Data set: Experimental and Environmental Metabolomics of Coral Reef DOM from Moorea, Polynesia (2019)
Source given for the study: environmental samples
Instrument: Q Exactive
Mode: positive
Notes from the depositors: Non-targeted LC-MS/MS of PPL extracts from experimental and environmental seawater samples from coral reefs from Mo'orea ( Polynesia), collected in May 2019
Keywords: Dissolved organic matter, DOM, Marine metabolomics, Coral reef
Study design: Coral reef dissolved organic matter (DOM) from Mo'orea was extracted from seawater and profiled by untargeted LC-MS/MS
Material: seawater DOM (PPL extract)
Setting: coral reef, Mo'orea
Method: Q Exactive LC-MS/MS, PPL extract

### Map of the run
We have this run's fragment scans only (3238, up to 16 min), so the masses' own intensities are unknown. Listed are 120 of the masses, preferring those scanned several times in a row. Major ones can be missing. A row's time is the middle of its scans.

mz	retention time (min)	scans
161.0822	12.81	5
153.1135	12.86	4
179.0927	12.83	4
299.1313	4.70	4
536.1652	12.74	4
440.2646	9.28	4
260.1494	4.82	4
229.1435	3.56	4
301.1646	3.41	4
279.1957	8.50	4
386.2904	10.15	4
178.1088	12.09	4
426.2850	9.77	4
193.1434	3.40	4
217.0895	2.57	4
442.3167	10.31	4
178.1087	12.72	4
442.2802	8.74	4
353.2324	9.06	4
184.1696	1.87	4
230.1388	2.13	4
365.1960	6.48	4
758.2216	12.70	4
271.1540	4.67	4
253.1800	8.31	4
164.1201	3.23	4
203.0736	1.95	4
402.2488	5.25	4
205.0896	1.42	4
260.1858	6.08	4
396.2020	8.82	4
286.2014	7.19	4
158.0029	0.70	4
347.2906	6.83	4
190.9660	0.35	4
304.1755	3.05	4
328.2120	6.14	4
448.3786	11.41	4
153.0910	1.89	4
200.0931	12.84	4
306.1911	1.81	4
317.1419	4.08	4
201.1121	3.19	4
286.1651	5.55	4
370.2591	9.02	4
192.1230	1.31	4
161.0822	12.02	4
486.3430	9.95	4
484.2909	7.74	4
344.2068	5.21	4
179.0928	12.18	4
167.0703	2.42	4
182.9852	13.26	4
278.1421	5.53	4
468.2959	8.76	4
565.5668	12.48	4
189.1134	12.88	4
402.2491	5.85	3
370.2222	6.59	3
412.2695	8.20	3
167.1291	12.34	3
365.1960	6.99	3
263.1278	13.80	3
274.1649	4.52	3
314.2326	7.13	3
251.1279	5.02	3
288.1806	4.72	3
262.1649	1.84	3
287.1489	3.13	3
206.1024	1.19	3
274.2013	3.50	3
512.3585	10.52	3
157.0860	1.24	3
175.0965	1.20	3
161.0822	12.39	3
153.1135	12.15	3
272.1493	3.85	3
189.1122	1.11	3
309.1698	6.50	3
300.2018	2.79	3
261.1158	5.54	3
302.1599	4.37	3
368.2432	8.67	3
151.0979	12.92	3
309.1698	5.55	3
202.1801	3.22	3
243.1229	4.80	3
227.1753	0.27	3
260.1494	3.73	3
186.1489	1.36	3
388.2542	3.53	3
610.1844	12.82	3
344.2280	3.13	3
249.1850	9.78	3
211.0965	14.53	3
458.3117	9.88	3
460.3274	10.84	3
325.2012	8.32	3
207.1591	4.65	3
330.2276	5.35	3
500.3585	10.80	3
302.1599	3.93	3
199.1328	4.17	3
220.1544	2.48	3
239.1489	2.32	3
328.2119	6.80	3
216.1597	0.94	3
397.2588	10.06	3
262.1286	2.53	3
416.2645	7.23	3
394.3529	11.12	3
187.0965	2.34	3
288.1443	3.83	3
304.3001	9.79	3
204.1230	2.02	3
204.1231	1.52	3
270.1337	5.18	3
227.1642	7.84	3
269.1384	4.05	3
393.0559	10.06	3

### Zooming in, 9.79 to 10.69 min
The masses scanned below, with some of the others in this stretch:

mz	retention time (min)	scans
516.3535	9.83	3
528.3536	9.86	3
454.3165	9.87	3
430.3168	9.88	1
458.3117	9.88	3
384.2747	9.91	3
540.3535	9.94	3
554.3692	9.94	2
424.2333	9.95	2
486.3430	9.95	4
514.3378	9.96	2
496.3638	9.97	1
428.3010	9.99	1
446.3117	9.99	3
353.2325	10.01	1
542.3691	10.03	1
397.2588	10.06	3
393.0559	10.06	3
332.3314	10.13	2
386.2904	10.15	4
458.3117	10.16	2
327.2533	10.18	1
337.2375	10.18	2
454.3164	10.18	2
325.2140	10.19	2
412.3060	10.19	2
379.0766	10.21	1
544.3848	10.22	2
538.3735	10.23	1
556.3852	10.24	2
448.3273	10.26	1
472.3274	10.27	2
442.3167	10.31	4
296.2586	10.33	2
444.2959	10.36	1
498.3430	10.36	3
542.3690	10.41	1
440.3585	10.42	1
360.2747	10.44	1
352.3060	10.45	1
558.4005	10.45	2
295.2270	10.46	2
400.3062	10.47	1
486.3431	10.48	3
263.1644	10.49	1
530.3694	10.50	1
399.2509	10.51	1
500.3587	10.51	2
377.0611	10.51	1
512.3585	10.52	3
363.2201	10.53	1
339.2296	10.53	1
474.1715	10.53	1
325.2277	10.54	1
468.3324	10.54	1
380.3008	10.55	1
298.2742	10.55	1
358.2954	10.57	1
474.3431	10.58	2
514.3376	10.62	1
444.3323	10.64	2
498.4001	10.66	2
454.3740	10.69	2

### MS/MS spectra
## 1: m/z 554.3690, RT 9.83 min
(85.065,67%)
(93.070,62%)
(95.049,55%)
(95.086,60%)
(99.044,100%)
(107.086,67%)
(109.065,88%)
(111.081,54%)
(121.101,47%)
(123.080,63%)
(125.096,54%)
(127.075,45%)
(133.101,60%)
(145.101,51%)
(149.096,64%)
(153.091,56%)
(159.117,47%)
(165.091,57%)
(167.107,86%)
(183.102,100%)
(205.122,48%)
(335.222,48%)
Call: C30H52NO8+; most likely C30H48O8 as [M+NH4]+. No structure assigned.

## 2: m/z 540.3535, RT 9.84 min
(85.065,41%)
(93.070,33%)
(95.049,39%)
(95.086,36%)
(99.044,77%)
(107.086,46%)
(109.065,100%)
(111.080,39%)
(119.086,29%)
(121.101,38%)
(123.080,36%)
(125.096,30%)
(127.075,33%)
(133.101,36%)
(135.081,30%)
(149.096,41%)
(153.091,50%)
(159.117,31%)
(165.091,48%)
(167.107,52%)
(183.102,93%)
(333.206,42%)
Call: C29H50NO8+; most likely C29H46O8 as [M+NH4]+. No structure assigned.

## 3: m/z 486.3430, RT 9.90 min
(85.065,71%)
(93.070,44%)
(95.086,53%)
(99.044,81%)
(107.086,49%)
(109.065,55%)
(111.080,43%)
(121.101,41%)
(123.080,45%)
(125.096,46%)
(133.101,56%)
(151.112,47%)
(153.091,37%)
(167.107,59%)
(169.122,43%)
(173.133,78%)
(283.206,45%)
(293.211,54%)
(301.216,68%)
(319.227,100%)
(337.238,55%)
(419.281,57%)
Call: C26H48NO7+; most likely C26H44O7 as [M+NH4]+. No structure assigned.

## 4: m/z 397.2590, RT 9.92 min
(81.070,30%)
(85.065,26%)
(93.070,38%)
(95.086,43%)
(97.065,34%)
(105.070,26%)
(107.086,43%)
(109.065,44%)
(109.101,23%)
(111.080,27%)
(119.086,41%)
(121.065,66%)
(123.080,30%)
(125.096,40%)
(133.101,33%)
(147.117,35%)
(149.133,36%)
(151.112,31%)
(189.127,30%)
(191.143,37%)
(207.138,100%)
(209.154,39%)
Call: C22H37O6+; most likely C22H36O6 as [M+H]+. No structure assigned.

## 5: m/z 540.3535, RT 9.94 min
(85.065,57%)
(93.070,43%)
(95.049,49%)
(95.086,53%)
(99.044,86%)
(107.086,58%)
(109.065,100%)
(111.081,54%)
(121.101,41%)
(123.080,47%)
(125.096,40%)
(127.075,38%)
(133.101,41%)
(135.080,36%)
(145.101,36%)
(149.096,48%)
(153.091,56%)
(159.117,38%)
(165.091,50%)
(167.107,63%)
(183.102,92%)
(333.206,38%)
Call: C29H50NO8+; most likely C29H46O8 as [M+NH4]+. No structure assigned.

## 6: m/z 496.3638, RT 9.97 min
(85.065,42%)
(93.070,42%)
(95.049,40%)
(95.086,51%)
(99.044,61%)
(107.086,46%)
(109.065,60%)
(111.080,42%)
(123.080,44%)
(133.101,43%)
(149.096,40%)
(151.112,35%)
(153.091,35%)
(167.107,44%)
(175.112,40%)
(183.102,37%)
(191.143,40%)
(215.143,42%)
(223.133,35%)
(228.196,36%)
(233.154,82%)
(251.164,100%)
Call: Assigned ions: 251.164 C15H23O3+, 233.154 C15H21O2+, 99.044 C5H7O2+. Tentative composition C28H50NO6+.

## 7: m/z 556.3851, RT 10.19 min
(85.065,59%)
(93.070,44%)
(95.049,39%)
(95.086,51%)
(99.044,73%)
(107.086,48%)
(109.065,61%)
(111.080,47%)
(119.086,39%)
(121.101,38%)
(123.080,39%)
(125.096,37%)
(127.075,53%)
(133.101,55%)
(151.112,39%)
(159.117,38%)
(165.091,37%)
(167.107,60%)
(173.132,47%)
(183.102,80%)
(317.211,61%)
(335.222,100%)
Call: C30H54NO8+; most likely C30H50O8 as [M+NH4]+. No structure assigned.

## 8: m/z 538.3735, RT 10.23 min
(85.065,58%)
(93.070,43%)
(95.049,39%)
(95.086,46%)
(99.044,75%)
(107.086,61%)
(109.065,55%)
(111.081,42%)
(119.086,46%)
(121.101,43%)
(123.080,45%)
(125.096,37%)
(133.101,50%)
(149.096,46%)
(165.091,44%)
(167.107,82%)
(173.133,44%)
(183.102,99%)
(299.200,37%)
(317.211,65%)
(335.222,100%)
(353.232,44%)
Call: Fragments: 335.222 C20H31O4+, 183.102 C10H15O3+. C30H52NO7+; most likely C30H48O7 as [M+NH4]+. No structure assigned.

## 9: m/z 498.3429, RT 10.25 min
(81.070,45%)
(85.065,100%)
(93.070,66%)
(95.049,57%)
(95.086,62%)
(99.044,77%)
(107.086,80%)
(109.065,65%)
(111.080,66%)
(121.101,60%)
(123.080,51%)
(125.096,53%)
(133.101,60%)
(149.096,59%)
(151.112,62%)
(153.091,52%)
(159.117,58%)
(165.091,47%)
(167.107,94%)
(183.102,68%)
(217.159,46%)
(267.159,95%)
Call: C27H48NO7+; most likely C27H44O7 as [M+NH4]+. No structure assigned.

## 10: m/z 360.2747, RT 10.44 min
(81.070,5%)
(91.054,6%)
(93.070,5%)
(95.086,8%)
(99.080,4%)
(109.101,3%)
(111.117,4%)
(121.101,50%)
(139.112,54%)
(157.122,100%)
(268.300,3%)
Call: Fragments: 157.122 C9H17O2+, 139.112 C9H15O+, 95.086 C7H11+, 91.054 C7H7+. C19H38NO5+; most likely C19H34O5 as [M+NH4]+. No structure assigned.

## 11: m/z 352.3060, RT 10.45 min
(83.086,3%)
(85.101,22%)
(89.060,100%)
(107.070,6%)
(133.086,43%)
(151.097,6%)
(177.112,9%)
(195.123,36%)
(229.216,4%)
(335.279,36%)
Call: Assigned product ions: 335.279 C18H39O5+, 195.123 C8H19O5+, 107.070 C4H11O3+, 85.101 C6H13+. C18H42NO5+; most likely C18H38O5 as [M+NH4]+. No structure assigned. Likely class: Organooxygen compounds.
Chance of each structure for C18H38O5 [M+NH4]+:
  0.37 2-[2-[2-(2-decoxyethoxy)ethoxy]ethoxy]ethanol, CCCCCCCCCCOCCOCCOCCOCCO
  0.05 2-[2-[2-[2-(8-methylnonoxy)ethoxy]ethoxy]ethoxy]ethanol, CC(C)CCCCCCCOCCOCCOCCOCCO
  0.58 none of these

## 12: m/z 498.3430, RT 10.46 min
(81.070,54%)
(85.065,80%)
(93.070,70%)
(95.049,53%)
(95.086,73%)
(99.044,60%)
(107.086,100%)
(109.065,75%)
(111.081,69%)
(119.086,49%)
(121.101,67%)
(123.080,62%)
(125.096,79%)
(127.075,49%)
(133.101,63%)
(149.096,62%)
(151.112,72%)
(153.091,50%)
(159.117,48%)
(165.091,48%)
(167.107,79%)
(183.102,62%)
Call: Assigned product ions: 107.086 C8H11+, 85.065 C5H9O+. C27H48NO7+; most likely C27H44O7 as [M+NH4]+. No structure assigned.

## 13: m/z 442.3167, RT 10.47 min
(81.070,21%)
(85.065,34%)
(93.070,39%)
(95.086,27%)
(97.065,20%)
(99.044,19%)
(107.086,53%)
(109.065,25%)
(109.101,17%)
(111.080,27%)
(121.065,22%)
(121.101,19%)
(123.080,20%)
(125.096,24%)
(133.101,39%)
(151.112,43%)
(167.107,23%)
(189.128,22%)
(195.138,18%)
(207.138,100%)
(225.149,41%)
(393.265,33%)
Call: C24H44NO6+; most likely C24H40O6 as [M+NH4]+. No structure assigned.

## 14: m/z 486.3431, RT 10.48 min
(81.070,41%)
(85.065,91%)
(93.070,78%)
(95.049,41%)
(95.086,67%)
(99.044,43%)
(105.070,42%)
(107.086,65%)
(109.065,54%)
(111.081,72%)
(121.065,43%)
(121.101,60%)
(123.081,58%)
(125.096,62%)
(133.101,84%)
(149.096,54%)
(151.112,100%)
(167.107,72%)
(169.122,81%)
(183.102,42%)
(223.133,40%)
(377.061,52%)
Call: Assigned product ions: 169.122 C10H17O2+, 111.081 C7H11O+, 107.086 C8H11+, 95.086 C7H11+, 93.070 C7H9+, 85.065 C5H9O+. C26H48NO7+; most likely C26H44O7 as [M+NH4]+. No structure assigned.

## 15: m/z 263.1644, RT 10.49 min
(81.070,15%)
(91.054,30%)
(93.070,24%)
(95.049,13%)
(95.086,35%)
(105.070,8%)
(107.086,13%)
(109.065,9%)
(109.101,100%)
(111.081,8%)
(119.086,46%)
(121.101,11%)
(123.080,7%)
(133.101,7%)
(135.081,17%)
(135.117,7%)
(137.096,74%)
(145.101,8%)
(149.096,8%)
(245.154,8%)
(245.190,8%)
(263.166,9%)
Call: Composition C16H23O3+; not identified further.

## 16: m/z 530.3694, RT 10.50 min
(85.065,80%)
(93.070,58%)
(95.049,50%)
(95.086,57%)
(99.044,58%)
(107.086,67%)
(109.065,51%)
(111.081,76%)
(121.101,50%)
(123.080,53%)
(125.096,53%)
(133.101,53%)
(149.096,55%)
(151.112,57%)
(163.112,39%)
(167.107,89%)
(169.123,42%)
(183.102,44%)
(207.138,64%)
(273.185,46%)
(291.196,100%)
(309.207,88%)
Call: Fragment formulas: 309.207 C18H29O4+, 291.196 C18H27O3+, 207.138 C13H19O2+, 111.081 C7H11O+, 107.086 C8H11+, 85.065 C5H9O+. C28H52NO8+; most likely C28H48O8 as [M+NH4]+. No structure assigned.

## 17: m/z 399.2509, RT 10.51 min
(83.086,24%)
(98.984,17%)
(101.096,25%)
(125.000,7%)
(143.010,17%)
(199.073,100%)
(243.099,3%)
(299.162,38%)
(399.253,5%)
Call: Fragment formulas: 299.162 C12H28O6P+, 199.073 C6H16O5P+, 143.010 C2H8O5P+, 101.096 C6H13O+, 98.984 H4O4P+, 83.086 C6H11+. C18H39O7P, seen as [M+H]+. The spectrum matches Tri(butoxyethyl)phosphate, CCCCOCCOP(=O)(OCCOCCCC)OCCOCCCC (MSI level 2). Compound class: Organic acids and derivatives > Organic phosphoric acids and derivatives.

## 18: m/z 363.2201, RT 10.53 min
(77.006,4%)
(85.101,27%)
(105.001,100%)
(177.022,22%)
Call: Fragments: 105.001 C3H5O2S+, 85.101 C6H13+. C18H35O5S+; most likely C18H34O5S as [M+H]+. No structure assigned. Likely class: Carboxylic acids and derivatives.
Chance of each structure for C18H34O5S [M+H]+:
  0.12 CCCCCCCCCCCCOC(=O)CCS(=O)CCC(=O)O (in silico)
  0.88 none of these

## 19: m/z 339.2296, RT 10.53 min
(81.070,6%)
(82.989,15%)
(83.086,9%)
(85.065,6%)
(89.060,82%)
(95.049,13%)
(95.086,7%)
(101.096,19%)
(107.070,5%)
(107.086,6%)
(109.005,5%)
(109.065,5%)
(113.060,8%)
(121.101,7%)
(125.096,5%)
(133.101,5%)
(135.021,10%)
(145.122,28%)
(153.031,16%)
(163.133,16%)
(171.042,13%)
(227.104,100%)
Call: Fragment formulas: 227.104 C8H20O5P+, 145.122 C8H17O2+, 101.096 C6H13O+, 89.060 C4H9O2+. Tentative composition C16H36O5P+. Likely class: Organooxygen compounds.

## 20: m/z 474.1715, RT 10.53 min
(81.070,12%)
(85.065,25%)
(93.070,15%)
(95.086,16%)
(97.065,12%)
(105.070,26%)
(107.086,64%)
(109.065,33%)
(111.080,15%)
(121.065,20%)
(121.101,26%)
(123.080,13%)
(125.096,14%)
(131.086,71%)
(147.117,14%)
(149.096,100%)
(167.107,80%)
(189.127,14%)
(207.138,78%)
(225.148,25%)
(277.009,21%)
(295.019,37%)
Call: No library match. Candidate ion formulas, none certain: C19H28N3O11+ 0.47. Fragments with one fitting formula: 109.065 C7H9O+, 107.086 C8H11+, 105.070 C8H9+, 95.086 C7H11+, 85.065 C5H9O+.

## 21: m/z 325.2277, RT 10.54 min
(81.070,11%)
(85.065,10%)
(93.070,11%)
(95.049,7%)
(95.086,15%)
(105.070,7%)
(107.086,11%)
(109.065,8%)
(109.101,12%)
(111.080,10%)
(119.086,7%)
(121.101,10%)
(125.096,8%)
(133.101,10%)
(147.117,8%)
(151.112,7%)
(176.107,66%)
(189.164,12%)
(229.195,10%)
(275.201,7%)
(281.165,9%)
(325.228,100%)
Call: Fragment formulas: 189.164 C14H21+, 176.107 C11H14NO+, 109.101 C8H13+, 95.086 C7H11+. Composition C21H29N2O+; not identified further. Likely class: Benzene and substituted derivatives.

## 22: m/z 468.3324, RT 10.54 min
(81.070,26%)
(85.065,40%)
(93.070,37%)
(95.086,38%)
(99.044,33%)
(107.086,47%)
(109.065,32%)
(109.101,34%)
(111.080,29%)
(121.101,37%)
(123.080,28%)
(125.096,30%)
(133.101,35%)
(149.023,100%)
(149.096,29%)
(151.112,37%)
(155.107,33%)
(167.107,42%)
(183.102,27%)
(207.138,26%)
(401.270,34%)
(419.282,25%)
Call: C26H46NO6+; most likely C26H42O6 as [M+NH4]+. No structure assigned.

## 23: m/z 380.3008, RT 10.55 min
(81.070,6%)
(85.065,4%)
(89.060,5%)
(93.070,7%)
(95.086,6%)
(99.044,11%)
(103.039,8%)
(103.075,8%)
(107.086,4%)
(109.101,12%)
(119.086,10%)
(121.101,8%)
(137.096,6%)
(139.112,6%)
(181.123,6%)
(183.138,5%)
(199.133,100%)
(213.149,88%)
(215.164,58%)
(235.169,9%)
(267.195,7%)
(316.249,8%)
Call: C19H42NO6+; most likely C19H38O6 as [M+NH4]+. No structure assigned. Much of the strong signal is not assigned to this ion.

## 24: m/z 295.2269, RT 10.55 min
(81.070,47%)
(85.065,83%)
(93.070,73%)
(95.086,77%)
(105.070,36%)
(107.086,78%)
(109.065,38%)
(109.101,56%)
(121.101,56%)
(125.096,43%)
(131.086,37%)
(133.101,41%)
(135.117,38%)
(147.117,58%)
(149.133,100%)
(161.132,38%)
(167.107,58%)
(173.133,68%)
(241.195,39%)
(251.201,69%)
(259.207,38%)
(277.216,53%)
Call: Fragments: 149.133 C11H17+, 107.086 C8H11+, 95.086 C7H11+, 85.065 C5H9O+. Composition C18H31O3+; not identified further.

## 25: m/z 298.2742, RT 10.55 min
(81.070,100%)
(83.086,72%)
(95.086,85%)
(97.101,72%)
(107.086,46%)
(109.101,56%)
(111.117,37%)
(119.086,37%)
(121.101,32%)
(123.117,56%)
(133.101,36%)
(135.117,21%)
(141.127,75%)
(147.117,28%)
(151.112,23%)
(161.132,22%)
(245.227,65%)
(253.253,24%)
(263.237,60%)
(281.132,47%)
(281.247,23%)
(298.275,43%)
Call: Assigned ions: 141.127 C9H17O+, 97.101 C7H13+, 95.086 C7H11+, 81.070 C6H9+. Composition C18H36NO2+; not identified further. Likely class: Fatty Acyls.

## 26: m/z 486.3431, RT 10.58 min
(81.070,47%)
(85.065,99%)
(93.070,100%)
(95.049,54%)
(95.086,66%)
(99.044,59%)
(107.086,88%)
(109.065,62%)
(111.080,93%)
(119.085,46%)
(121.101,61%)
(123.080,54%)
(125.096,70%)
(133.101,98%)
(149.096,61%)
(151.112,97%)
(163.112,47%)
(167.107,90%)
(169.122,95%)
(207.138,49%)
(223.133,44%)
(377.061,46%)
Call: C26H48NO7+; most likely C26H44O7 as [M+NH4]+. No structure assigned.

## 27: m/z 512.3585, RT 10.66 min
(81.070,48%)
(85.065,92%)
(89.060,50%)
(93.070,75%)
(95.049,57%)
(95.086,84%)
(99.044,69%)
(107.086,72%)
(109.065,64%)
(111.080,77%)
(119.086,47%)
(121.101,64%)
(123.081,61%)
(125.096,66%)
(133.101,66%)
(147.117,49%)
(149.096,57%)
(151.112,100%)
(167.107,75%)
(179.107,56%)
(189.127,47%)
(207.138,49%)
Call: Tentative composition C28H50NO7+.

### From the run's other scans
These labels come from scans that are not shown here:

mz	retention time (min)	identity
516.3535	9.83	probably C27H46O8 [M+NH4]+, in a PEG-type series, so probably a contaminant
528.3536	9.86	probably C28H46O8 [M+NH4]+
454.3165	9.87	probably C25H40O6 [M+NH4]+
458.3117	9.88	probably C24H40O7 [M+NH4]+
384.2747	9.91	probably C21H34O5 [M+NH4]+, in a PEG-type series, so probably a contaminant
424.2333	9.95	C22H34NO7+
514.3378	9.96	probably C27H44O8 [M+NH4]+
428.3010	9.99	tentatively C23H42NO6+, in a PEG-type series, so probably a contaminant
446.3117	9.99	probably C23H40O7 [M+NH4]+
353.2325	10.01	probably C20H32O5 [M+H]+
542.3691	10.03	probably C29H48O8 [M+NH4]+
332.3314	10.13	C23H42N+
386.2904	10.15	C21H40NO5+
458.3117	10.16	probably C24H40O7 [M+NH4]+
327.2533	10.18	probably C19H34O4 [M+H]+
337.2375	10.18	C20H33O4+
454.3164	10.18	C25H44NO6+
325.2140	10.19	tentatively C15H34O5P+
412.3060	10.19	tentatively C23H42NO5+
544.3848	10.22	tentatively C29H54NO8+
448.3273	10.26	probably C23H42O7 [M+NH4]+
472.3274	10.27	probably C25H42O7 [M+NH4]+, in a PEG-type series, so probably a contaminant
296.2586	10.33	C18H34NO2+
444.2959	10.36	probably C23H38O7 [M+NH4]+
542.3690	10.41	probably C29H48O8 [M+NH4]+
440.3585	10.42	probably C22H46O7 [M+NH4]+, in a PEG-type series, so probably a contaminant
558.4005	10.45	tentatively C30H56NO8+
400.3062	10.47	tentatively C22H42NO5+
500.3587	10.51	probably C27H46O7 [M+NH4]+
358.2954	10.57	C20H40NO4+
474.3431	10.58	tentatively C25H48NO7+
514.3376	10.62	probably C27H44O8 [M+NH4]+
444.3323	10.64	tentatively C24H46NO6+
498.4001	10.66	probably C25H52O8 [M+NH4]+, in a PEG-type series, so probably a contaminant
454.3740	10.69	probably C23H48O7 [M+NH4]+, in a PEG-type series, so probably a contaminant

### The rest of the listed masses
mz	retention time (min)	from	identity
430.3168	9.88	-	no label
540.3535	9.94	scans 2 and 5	probably C29H46O8 [M+NH4]+
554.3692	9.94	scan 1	probably C30H48O8 [M+NH4]+
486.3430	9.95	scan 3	probably C26H44O7 [M+NH4]+
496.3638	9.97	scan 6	tentatively C28H50NO6+
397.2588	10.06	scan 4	probably C22H36O6 [M+H]+
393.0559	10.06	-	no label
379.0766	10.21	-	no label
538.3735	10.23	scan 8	probably C30H48O7 [M+NH4]+
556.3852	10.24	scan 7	probably C30H50O8 [M+NH4]+
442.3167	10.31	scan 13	probably C24H40O6 [M+NH4]+
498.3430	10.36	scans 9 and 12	probably C27H44O7 [M+NH4]+
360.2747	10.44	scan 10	probably C19H34O5 [M+NH4]+
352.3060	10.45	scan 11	probably C18H38O5 [M+NH4]+, in a PEG-type series, so probably a contaminant
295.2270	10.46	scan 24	C18H31O3+
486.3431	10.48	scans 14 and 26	probably C26H44O7 [M+NH4]+
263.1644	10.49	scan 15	C16H23O3+
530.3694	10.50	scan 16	probably C28H48O8 [M+NH4]+
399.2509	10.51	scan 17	putatively Tri(butoxyethyl)phosphate, C18H39O7P [M+H]+, usually a lab contaminant
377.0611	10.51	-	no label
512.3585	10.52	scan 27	tentatively C28H50NO7+
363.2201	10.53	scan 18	probably C18H34O5S [M+H]+
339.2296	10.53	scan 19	tentatively C16H36O5P+
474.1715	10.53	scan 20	no label
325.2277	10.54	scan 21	C21H29N2O+
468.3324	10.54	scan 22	probably C26H42O6 [M+NH4]+
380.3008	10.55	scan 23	probably C19H38O6 [M+NH4]+ (the spectrum may be mixed)
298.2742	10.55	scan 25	C18H36NO2+